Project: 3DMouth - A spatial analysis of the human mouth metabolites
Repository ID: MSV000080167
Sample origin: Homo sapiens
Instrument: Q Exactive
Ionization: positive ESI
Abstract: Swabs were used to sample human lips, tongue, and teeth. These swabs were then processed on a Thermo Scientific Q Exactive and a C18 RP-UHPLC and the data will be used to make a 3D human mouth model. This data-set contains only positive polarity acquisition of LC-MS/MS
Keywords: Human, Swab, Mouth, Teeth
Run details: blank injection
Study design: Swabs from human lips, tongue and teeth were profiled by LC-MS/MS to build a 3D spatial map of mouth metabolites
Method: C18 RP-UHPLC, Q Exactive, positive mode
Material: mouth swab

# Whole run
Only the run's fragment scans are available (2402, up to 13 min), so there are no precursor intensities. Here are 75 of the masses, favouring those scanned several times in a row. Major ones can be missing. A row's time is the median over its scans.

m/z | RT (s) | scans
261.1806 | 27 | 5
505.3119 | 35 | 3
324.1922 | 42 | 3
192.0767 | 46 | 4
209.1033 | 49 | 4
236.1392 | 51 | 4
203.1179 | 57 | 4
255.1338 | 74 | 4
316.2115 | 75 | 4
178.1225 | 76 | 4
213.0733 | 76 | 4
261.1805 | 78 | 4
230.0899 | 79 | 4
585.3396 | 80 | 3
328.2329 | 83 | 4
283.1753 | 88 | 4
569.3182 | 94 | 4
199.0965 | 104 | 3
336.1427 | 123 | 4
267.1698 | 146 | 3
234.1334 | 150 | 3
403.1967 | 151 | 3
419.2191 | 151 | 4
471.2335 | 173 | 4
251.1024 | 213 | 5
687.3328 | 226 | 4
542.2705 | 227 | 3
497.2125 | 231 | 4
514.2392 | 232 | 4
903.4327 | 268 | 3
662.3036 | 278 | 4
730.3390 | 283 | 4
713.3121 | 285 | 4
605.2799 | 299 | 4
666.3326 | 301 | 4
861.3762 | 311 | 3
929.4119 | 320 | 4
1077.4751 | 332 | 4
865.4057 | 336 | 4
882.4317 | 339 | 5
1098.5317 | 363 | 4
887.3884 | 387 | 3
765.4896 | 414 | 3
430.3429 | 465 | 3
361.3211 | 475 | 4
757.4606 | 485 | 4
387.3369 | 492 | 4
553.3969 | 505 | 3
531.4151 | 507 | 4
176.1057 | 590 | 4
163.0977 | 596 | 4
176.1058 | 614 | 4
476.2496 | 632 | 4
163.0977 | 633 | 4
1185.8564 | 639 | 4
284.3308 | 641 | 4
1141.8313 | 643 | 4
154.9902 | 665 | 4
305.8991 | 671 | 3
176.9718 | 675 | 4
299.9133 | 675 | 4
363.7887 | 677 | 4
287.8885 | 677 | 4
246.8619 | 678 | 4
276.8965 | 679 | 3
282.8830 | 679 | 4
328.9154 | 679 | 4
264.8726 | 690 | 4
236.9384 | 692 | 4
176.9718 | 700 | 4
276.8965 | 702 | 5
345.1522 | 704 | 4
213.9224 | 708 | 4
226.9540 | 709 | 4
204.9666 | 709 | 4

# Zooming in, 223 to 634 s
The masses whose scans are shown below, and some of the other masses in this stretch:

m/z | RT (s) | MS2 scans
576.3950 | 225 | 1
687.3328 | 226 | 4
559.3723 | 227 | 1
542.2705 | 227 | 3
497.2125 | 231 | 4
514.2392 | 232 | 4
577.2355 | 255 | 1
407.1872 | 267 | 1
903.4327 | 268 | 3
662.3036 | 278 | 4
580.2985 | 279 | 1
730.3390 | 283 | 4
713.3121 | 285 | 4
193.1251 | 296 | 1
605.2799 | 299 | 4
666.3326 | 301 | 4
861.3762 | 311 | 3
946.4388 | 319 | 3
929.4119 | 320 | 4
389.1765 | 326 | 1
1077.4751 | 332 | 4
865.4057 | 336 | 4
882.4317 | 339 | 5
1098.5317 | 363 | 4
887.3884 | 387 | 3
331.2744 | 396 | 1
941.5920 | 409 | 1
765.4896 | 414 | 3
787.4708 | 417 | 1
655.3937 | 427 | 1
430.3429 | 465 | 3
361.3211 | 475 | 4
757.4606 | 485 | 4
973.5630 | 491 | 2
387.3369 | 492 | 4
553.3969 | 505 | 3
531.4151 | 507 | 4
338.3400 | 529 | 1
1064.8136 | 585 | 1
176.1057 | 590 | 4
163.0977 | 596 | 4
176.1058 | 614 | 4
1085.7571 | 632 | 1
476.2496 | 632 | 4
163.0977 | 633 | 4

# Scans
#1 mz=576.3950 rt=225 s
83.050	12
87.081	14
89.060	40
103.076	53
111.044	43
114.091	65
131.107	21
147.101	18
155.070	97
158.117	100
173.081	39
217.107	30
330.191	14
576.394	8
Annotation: Tentative composition C26H58NO12+. This scan alone may not settle the call. Confidence 0.90.
Assigned peaks:
576.394 = precursor
217.107 = C10H17O5+
158.117 = C8H16NO2+
147.101 = C7H15O3+
131.107 = C7H15O2+
111.044 = C6H7O2+
103.076 = C5H11O2+
89.060 = C4H9O2+
87.081 = C5H11O+
83.050 = C5H7O+

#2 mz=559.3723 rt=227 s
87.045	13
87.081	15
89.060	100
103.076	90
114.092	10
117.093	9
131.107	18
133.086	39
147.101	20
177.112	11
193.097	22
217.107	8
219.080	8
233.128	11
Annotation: Tentative composition C26H55O12+. Confidence 0.60.
Possible structures for C26H54O12 [M+H]+ (probability):
COCCOCCOCCOCCOCCOCCOCCOCCOCCOCCOCCOC(C)C, p=24%
CCCOCCOCCOCCOCCOCCOCCOCCOCCOCCOCCOCCOC, p=16%
not listed, p=60%
Assigned peaks:
219.080 = C16H11O+
217.107 = C10H17O5+
177.112 = C8H17O4+
147.101 = C7H15O3+
133.086 = C6H13O3+
131.107 = C7H15O2+
117.093 = C6H13O2+
103.076 = C5H11O2+
89.060 = C4H9O2+
87.081 = C5H11O+
87.045 = C4H7O2+

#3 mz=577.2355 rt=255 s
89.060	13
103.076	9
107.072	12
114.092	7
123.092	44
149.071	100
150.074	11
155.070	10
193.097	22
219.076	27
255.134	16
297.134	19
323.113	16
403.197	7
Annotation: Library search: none. No confident formula. By mass alone: 123.092 C7H11N2+, 89.060 C4H9O2+.

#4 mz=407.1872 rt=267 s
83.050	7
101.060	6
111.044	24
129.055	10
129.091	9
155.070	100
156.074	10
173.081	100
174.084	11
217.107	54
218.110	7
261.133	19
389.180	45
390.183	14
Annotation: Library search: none. Formula candidates: C22H28FO6+ 0.21.

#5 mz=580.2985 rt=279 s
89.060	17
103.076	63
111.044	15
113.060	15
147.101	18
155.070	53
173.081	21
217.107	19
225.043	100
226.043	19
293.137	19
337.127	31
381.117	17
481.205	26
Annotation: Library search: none. No confident formula. By mass alone: 89.060 C4H9O2+.

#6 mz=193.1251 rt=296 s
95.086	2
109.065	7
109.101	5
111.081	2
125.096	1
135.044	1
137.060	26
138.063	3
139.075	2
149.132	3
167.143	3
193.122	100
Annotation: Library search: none. No confident formula.

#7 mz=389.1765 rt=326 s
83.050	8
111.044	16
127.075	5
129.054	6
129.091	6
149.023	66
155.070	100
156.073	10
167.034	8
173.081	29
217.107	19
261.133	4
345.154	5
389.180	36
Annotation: Tentative composition C25H25O4+. Possibly formed in the source. Confidence 0.86.
Assigned peaks:
389.180 = precursor
167.034 = C8H7O4+
149.023 = C8H5O3+
129.091 = C7H13O2+
129.054 = C6H9O3+
127.075 = C7H11O2+
111.044 = C6H7O2+
83.050 = C5H7O+

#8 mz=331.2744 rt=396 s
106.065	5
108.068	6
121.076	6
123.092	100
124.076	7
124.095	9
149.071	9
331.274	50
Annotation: Tentative composition C21H35N2O+. Confidence 0.80.
Assigned peaks:
331.274 = precursor
149.071 = C8H9N2O+
124.076 = C7H10NO+
123.092 = C7H11N2+
121.076 = C7H9N2+
106.065 = C7H8N+

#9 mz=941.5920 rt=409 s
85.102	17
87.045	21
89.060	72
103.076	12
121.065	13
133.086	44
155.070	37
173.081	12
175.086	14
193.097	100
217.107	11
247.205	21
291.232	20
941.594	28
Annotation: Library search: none. No confident formula. By mass alone: 89.060 C4H9O2+, 87.045 C4H7O2+, 85.102 C6H13+.

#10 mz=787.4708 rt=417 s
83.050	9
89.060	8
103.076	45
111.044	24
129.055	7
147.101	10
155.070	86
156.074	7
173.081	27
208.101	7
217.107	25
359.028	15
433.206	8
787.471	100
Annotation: Tentative composition C39H63N8O9+. This spectrum alone may not be enough to confirm it. Confidence 0.57.
Assigned peaks:
787.471 = precursor
147.101 = C7H15O3+
129.055 = C6H9O3+
111.044 = C6H7O2+
103.076 = C5H11O2+
83.050 = C5H7O+

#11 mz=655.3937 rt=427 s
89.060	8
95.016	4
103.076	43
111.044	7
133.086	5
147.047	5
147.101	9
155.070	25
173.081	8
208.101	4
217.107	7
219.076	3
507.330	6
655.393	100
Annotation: Tentative composition C31H59O14+. Confidence 0.58.
Possible structures for C31H58O14 [M+H]+ (probability):
CCCCCCC(=O)OCCOCCOCCOCCOCCOCCOCCOCCOCCOC(=O)CCCCC(=O)O, p=29%
not listed, p=71%
Assigned peaks:
655.393 = precursor
507.330 = C29H47O7+
217.107 = C10H17O5+
147.101 = C7H15O3+
133.086 = C6H13O3+
111.044 = C6H7O2+
103.076 = C5H11O2+
89.060 = C4H9O2+

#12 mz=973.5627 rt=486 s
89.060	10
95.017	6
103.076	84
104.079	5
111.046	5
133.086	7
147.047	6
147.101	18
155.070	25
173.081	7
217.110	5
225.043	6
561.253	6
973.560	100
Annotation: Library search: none. No confident formula. By mass alone: 111.046 C6H7O2+, 89.060 C4H9O2+.

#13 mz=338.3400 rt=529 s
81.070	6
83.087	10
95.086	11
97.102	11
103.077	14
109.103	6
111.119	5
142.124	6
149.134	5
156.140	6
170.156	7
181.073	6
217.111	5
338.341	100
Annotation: Ion C22H44NO+, likely [M+H]+ of C22H43NO; structure open. This scan alone may not settle the call. Confidence 0.92.
Assigned peaks:
338.341 = precursor
142.124 = C8H16NO+
109.103 = C8H13+
97.102 = C7H13+
95.086 = C7H11+
83.087 = C6H11+
81.070 = C6H9+

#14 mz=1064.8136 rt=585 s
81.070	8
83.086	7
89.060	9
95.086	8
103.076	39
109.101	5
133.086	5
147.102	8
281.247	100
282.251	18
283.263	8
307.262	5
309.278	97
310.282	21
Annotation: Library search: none. No confident formula. By mass alone: 95.086 C7H11+, 89.060 C4H9O2+, 83.086 C6H11+, 81.070 C6H9+.

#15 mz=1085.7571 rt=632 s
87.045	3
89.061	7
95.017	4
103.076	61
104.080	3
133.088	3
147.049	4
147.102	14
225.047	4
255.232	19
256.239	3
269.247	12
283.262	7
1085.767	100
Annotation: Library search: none. No confident formula. By mass alone: 89.061 C4H9O2+, 87.045 C4H7O2+.

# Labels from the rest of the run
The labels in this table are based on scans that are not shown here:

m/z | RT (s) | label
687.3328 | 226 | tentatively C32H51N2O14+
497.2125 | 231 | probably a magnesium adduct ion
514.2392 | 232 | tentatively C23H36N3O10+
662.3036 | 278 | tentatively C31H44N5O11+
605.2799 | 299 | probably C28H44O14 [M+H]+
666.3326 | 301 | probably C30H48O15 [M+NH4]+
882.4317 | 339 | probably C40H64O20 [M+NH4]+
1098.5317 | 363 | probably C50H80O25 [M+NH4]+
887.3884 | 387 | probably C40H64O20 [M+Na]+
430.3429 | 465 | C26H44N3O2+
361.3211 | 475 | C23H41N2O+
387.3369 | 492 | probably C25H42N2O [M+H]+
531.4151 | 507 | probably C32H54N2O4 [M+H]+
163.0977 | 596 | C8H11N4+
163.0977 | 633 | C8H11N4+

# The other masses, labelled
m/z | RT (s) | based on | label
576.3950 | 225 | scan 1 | tentatively C26H58NO12+, in a PEG-type series, so probably a contaminant
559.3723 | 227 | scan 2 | tentatively C26H55O12+
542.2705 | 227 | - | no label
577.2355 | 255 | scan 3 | no label
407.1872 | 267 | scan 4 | no label
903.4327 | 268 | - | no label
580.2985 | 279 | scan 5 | no label
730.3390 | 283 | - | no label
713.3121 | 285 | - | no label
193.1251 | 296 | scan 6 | no label
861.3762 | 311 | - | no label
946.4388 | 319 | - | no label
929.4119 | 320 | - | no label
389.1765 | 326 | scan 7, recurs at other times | tentatively C25H25O4+ (perhaps background, or a peak's tail)
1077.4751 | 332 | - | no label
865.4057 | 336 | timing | probably [M+H]+ of the molecule that gives 882.4317 (C40H64O20)
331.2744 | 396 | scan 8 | tentatively C21H35N2O+
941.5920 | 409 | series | probably a PEG-type polymer or detergent, in a series with steps of C2H4O
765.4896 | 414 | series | probably a PEG-type polymer or detergent, in a series with steps of C2H4O
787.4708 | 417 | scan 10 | tentatively C39H63N8O9+
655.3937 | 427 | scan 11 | tentatively C31H59O14+
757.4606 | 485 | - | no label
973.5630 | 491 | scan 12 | no label
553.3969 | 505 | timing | probably [M+Na]+ of the molecule that gives 531.4151 (C32H54N2O4)
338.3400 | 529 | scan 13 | probably C22H43NO [M+H]+
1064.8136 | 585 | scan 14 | no label
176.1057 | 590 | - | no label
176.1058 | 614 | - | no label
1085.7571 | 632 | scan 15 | no label
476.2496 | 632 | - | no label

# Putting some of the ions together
- At 339 s, 2 masses probably come from one molecule, C40H64O20: 882.4317 [M+NH4]+ and 865.4057 [M+H]+.
- At 507 s, 2 masses probably come from one molecule, C32H54N2O4: 531.4151 [M+H]+ and 553.3969 [M+Na]+.